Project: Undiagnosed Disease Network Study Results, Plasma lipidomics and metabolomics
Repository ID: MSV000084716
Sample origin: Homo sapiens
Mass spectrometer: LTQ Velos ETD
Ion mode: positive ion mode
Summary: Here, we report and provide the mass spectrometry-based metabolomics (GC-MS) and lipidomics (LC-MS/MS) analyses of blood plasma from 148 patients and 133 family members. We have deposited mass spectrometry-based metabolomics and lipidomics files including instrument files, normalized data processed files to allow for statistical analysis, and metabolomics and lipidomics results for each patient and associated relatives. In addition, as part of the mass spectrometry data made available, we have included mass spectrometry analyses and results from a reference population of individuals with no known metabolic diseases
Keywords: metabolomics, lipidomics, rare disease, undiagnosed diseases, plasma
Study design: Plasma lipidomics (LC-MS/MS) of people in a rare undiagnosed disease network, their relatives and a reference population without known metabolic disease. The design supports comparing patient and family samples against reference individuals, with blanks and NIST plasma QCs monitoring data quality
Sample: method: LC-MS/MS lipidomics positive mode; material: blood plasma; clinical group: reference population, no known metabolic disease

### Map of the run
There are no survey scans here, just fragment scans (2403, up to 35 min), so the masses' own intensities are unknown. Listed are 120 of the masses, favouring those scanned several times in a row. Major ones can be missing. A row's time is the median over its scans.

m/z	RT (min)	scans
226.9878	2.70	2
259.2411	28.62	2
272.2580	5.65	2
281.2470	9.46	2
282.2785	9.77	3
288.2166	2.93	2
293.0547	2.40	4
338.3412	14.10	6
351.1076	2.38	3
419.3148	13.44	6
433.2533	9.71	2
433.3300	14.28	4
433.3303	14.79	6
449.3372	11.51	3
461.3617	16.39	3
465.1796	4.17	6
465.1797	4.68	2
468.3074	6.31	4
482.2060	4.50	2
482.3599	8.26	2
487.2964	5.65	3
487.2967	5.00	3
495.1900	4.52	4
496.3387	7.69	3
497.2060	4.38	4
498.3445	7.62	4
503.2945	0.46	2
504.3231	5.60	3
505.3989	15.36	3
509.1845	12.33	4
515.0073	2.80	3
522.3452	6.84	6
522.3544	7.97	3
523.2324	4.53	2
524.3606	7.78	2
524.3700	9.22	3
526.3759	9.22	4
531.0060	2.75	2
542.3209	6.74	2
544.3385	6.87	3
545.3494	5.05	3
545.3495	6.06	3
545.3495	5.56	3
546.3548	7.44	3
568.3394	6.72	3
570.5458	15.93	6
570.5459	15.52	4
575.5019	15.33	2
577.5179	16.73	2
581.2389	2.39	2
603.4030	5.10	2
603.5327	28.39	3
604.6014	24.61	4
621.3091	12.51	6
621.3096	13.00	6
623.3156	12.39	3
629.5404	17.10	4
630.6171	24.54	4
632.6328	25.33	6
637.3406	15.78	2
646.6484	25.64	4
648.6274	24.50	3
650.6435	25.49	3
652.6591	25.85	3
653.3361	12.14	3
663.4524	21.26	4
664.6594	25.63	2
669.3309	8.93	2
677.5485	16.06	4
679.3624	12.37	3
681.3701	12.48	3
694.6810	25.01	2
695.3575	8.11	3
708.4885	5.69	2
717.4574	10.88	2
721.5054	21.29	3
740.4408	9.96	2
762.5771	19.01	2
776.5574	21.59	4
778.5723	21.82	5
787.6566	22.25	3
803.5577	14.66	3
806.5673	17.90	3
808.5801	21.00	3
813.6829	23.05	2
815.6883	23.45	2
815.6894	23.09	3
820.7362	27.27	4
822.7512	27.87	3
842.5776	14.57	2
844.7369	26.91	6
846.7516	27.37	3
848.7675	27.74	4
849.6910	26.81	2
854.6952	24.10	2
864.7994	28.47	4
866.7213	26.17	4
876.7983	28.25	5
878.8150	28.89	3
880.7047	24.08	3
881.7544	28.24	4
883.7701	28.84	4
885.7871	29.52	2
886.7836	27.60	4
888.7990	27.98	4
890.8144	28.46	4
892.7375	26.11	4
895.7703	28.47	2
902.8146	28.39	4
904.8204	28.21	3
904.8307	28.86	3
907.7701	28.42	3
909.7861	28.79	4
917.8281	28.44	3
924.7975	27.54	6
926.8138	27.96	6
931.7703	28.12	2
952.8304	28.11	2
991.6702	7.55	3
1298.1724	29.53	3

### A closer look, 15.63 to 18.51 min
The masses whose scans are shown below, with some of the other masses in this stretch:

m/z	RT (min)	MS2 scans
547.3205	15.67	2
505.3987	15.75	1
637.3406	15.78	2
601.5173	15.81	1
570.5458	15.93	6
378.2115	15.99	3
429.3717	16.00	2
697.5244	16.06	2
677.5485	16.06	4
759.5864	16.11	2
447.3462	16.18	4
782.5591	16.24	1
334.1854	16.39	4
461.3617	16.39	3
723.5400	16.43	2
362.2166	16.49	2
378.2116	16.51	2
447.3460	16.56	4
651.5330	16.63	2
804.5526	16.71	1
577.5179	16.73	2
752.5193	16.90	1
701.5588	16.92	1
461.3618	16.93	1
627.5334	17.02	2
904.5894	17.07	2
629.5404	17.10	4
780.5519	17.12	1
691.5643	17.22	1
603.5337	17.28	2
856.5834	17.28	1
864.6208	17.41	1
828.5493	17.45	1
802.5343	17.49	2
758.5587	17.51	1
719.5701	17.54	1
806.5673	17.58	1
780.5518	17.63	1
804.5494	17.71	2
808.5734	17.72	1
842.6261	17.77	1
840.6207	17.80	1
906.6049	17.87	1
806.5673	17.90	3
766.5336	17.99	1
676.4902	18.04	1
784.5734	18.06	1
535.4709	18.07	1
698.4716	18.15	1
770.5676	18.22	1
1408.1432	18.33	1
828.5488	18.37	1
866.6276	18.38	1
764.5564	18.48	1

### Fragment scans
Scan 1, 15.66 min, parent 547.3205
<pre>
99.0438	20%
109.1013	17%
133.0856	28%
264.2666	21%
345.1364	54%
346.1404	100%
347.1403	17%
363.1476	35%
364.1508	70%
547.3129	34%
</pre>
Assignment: Low-mass fragments fit 133.0856 C6H13O3+, 109.1013 C8H13+, 99.0438 C5H7O2+.

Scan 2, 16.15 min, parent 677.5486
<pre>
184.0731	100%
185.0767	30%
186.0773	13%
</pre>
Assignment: Best ion formula, uncertain: C37H76N2O6P+. What was isolated is the M+2 isotope of that ion. (p = 0.65)

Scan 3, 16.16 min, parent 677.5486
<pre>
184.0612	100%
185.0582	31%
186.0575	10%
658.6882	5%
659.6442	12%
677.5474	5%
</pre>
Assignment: Tentatively the lipid SM 32:1;O2 (C37H75N2O6P, [M+H]+). What was isolated is the M+2 isotope of that ion. (p = 0.65)

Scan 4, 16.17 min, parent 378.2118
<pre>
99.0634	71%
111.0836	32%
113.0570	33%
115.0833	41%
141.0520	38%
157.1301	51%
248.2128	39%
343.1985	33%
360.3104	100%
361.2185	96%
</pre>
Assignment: Best ion formula, uncertain: C17H32NO8+. This scan alone may not settle the call.

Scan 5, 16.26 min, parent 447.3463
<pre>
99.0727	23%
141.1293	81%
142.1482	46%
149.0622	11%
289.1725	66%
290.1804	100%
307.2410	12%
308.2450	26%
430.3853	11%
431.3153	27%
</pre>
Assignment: Best ion formula, uncertain: C28H47O4+. This scan alone may not settle the call. Much of the strong signal is not assigned to this ion.

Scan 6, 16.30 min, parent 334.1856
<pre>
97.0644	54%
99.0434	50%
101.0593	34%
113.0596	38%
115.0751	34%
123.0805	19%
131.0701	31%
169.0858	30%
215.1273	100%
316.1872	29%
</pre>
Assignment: Best ion formula, uncertain: C15H28NO7+. The call may need more than this one scan. (p = 0.82).
Peak assignments:
215.1273 C11H19O4+ (loss of C4H9NO3)
169.0858 C9H13O3+ (loss of C6H15NO4)
131.0701 C6H11O3+
123.0805 C8H11O+
115.0751 C6H11O2+
113.0596 C6H9O2+
101.0593 C5H9O2+
99.0434 C5H7O2+
97.0644 C6H9O+

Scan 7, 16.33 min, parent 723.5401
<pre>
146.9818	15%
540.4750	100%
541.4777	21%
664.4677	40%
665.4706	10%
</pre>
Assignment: Tentatively the lipid SM 34:2;O2 (C39H77N2O6P, [M+Na]+). (p = 0.53).
Peak assignments:
664.4677 C36H68NNaO6P+ (loss of C3H9N)
146.9818 C2H5NaO4P+

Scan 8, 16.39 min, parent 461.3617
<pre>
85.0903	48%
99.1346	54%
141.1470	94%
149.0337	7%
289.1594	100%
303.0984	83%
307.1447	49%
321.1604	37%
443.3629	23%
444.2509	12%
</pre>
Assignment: Best ion formula, uncertain: C29H49O4+. This scan alone may not settle the call. Much of the strong signal is not assigned to this ion.

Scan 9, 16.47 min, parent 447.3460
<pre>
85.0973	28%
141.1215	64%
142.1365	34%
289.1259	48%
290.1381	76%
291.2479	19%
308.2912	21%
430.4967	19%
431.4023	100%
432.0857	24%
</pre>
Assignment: Best ion formula, uncertain: C28H47O4+. Much of the strong signal is not assigned to this ion.

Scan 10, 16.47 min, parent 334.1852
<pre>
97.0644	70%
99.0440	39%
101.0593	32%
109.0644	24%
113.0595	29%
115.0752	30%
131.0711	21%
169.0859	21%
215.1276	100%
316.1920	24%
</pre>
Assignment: Best ion formula, uncertain: C15H28NO7+. The call may need more than this one scan. (p = 0.82).
Peak assignments:
215.1276 C11H19O4+ (loss of C4H9NO3)
169.0859 C9H13O3+ (loss of C6H15NO4)
115.0752 C6H11O2+
113.0595 C6H9O2+
109.0644 C7H9O+
101.0593 C5H9O2+
99.0440 C5H7O2+
97.0644 C6H9O+

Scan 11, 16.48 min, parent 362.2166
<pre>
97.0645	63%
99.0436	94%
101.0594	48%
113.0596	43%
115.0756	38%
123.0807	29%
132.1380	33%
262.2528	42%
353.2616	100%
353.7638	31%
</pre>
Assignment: The ion is C17H32NO7+. This scan alone may not settle the call. (p = 0.95).
Peak assignments:
123.0807 C8H11O+
115.0756 C6H11O2+
113.0596 C6H9O2+
101.0594 C5H9O2+
99.0436 C5H7O2+
97.0645 C6H9O+

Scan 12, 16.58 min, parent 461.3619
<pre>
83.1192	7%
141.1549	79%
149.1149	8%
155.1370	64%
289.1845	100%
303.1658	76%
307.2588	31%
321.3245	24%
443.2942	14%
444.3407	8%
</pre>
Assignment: Best ion formula, uncertain: C29H49O4+. This scan alone may not settle the call. Much of the strong signal is not assigned to this ion.

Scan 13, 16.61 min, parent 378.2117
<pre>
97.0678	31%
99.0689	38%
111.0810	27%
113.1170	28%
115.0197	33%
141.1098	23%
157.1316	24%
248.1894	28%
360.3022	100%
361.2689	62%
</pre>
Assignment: Low-mass fragments fit 111.0810 C7H11O+.

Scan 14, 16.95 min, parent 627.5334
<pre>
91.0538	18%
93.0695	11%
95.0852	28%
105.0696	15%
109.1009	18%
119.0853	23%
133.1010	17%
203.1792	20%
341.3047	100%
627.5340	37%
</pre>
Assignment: Best ion formula, uncertain: C41H71O4+.
Peak assignments:
627.5340 precursor
341.3047 C21H41O3+
203.1792 C15H23+
133.1010 C10H13+
119.0853 C9H11+
109.1009 C8H13+
105.0696 C8H9+
95.0852 C7H11+
93.0695 C7H9+
91.0538 C7H7+

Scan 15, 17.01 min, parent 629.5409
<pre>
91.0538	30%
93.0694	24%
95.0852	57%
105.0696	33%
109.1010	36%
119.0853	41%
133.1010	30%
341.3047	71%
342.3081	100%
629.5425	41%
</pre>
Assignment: Low-mass fragments fit 133.1010 C10H13+, 119.0853 C9H11+, 109.1010 C8H13+, 105.0696 C8H9+, 95.0852 C7H11+, 93.0694 C7H9+, 91.0538 C7H7+.

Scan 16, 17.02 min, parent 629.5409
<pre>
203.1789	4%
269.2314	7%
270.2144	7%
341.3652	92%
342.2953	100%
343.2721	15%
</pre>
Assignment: Best ion formula, uncertain: C41H71O4+. What was isolated is the M+2 isotope of that ion.

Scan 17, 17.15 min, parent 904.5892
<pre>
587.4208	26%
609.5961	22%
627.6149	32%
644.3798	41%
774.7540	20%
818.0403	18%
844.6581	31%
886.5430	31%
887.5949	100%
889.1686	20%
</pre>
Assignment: Best ion formula, uncertain: C47H87NO13P+.

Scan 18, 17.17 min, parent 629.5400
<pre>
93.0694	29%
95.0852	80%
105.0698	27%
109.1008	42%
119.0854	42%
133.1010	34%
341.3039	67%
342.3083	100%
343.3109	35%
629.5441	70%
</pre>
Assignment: Best ion formula, uncertain: C41H71O4+. (p = 0.85) Likely class: Glycerolipids. What was isolated is the M+2 isotope of that ion.

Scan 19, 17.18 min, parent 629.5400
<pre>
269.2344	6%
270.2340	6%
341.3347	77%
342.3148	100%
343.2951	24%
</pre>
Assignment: Best ion formula, uncertain: C41H71O4+. What was isolated is the M+2 isotope of that ion.

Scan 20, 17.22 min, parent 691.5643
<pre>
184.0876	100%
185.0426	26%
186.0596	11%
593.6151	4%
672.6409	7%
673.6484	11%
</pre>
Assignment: Likely inorganic or metal-containing ion. This scan alone may not settle the call. (p = 0.78)

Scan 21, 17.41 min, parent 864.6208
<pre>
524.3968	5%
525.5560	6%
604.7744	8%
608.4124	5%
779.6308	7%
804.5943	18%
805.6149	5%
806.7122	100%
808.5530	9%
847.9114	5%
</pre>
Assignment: Best ion formula, uncertain: C46H90NO11S+. This scan alone may not settle the call. Much of the strong signal is not assigned to this ion.

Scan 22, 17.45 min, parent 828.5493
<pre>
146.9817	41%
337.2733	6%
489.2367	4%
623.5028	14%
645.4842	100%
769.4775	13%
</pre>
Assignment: C46H80NNaO8P+; most likely C46H80NO8P as [M+Na]+. No structure assigned. (p = 0.99). Likely class: Glycerophospholipids.
Peak assignments:
769.4775 C43H71NaO8P+ (loss of C3H9N)
489.2367 C25H39NaO6P+
337.2733 C21H37O3+
146.9817 C2H5NaO4P+

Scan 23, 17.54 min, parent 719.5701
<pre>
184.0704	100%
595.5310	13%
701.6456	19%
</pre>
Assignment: Best ion formula, uncertain: C39H80N2O7P+. This scan alone may not settle the call.

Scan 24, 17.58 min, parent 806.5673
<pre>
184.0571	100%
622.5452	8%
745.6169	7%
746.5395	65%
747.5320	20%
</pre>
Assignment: Best ion formula, uncertain: C46H81NO8P+.

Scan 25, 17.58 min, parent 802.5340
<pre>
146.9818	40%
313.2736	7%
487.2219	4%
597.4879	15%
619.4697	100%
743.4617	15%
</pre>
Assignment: C44H78NNaO8P+; most likely C44H78NO8P as [M+Na]+. No structure assigned. (p = 0.99). Likely class: Glycerophospholipids.
Peak assignments:
743.4617 C41H69NaO8P+ (loss of C3H9N)
597.4879 C39H65O4+
487.2219 C25H37NaO6P+
313.2736 C19H37O3+
146.9818 C2H5NaO4P+

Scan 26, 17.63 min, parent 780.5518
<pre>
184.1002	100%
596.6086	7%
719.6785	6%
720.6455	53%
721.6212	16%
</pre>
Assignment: Best ion formula, uncertain: C44H79NO8P+. (p = 0.85) Likely class: Glycerophospholipids.

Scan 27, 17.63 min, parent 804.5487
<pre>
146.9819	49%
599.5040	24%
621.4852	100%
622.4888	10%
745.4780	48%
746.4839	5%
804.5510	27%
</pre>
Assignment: C44H80NNaO8P+; most likely C44H80NO8P as [M+Na]+. No structure assigned. (p = 0.94). Likely class: Glycerophospholipids.
Peak assignments:
804.5510 precursor
745.4780 C41H71NaO8P+ (loss of C3H9N)
599.5040 C39H67O4+
146.9819 C2H5NaO4P+

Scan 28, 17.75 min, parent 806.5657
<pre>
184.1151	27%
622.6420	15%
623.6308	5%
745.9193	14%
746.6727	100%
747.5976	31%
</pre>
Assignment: Best ion formula, uncertain: C46H81NO8P+. This scan alone may not settle the call. Much of the strong signal is not assigned to this ion.

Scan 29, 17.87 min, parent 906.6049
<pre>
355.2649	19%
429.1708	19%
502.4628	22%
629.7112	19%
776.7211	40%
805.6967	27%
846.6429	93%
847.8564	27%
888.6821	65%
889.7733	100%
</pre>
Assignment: Best ion formula, uncertain: C47H89NO13P+. Another ion of the same compound would help confirm this. Much of the strong signal is not assigned to this ion.

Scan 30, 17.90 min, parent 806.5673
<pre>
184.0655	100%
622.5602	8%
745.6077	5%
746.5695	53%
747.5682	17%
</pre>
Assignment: Best ion formula, uncertain: C46H81NO8P+.

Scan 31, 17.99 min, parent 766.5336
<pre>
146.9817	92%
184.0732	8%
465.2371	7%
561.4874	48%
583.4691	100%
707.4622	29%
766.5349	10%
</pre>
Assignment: C41H78NNaO8P+; most likely C41H78NO8P as [M+Na]+. No structure assigned. (p = 0.99). Likely class: Glycerophospholipids.
Peak assignments:
766.5349 precursor
707.4622 C38H69NaO8P+ (loss of C3H9N)
561.4874 C36H65O4+
465.2371 C23H39NaO6P+
146.9817 C2H5NaO4P+

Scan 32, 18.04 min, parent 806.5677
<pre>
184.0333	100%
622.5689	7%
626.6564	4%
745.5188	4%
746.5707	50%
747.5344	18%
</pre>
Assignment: Best ion formula, uncertain: C46H81NO8P+.

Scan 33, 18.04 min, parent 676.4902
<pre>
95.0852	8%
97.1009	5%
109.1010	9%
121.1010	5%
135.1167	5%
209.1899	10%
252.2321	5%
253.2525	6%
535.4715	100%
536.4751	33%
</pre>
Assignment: Fragments are those of a phosphatidylethanolamine. Mass fits PE 31:1, C36H70NO8P, as [M+H]+.
Peak assignments:
535.4715 C34H63O4+ (loss of C2H8NO4P)
253.2525 C17H33O+
252.2321 C16H30NO+
209.1899 C14H25O+
135.1167 C10H15+
121.1010 C9H13+
109.1010 C8H13+
97.1009 C7H13+
95.0852 C7H11+

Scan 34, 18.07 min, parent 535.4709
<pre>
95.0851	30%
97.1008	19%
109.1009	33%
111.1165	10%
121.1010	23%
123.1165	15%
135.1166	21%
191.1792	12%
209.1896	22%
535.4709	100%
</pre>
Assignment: The ion is C34H63O4+. (p = 0.95). Likely class: Glycerolipids.
Peak assignments:
535.4709 precursor
209.1896 C14H25O+
191.1792 C14H23+
135.1166 C10H15+
123.1165 C9H15+
121.1010 C9H13+
111.1165 C8H15+
109.1009 C8H13+
97.1008 C7H13+
95.0851 C7H11+

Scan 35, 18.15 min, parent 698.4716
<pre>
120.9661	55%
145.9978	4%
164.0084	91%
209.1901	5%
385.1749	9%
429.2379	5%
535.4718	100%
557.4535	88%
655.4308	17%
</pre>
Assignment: C36H70NNaO8P+; most likely C36H70NO8P as [M+Na]+. No structure assigned. (p = 0.99). Likely class: Glycerophospholipids.
Peak assignments:
655.4308 C34H65NaO8P+ (loss of C2H5N)
557.4535 C34H62NaO4+ (loss of C2H8NO4P)
535.4718 C34H63O4+ (loss of C2H7NNaO4P)
385.1749 C17H31NaO6P+
209.1901 C14H25O+
164.0084 C2H8NNaO4P+
145.9978 C2H6NNaO3P+

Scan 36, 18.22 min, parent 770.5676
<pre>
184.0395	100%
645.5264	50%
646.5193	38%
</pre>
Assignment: Best ion formula, uncertain: C43H81NO8P+. (p = 0.85). Likely class: Glycerophospholipids.
Peak assignments:
184.0395 C11H6NO2+

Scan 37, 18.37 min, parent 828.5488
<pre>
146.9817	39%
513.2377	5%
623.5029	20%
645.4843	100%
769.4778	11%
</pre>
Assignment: C46H80NNaO8P+; most likely C46H80NO8P as [M+Na]+. No structure assigned. (p = 0.98). Likely class: Glycerophospholipids.
Peak assignments:
769.4778 C43H71NaO8P+ (loss of C3H9N)
513.2377 C27H39NaO6P+
146.9817 C2H5NaO4P+

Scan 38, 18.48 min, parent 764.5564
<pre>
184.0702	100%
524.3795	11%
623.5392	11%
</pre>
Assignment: Best ion formula, uncertain: C44H79NO7P+.

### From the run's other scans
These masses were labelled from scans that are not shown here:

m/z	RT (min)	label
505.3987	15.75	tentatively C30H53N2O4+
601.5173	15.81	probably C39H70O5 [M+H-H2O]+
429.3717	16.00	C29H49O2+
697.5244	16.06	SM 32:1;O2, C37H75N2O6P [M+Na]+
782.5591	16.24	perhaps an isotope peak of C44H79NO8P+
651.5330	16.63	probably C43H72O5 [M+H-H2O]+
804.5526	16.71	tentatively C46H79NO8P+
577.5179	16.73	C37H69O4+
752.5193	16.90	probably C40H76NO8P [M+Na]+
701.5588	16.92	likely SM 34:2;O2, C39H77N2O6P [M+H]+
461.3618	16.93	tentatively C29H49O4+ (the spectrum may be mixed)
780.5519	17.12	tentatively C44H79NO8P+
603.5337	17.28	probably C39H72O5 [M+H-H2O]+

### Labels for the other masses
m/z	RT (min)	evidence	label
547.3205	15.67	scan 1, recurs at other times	unlabelled (perhaps background, or a peak's tail)
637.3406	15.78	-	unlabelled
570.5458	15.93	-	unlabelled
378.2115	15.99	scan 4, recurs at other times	tentatively C17H32NO8+ (perhaps background, or a peak's tail)
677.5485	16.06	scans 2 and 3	perhaps an isotope peak of C37H76N2O6P+
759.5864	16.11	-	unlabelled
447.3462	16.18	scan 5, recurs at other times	tentatively C28H47O4+ (the spectrum may be mixed) (perhaps background, or a peak's tail)
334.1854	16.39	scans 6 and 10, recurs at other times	tentatively C15H28NO7+ (perhaps background, or a peak's tail)
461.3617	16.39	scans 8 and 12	tentatively C29H49O4+ (the spectrum may be mixed)
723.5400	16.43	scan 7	tentatively SM 34:2;O2, C39H77N2O6P [M+Na]+
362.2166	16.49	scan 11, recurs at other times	probably C17H32NO7+ (perhaps background, or a peak's tail)
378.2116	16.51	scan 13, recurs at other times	unlabelled (perhaps background, or a peak's tail)
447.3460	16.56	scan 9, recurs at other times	tentatively C28H47O4+ (the spectrum may be mixed) (perhaps background, or a peak's tail)
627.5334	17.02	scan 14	tentatively C41H71O4+
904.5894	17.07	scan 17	tentatively C47H87NO13P+
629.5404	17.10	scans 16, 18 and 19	perhaps an isotope peak of C41H71O4+
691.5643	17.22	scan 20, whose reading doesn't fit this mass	unlabelled
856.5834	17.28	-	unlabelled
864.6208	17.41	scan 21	tentatively C46H90NO11S+ (the spectrum may be mixed)
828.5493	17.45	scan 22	probably C46H80NO8P [M+Na]+
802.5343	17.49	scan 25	probably C44H78NO8P [M+Na]+
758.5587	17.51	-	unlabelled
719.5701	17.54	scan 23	tentatively C39H80N2O7P+
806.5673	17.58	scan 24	tentatively C46H81NO8P+
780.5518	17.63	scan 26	tentatively C44H79NO8P+
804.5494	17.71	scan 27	probably C44H80NO8P [M+Na]+
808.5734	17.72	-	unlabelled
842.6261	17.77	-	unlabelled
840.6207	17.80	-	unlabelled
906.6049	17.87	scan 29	tentatively C47H89NO13P+ (the spectrum may be mixed)
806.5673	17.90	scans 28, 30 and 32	tentatively C46H81NO8P+ (the spectrum may be mixed)
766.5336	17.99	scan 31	probably C41H78NO8P [M+Na]+
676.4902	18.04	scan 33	PE 31:1, C36H70NO8P [M+H]+
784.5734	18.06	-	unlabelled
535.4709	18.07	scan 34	C34H63O4+
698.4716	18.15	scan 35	probably C36H70NO8P [M+Na]+
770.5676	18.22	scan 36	tentatively C43H81NO8P+
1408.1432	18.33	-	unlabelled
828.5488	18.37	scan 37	probably C46H80NO8P [M+Na]+
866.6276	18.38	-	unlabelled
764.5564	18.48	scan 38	tentatively C44H79NO7P+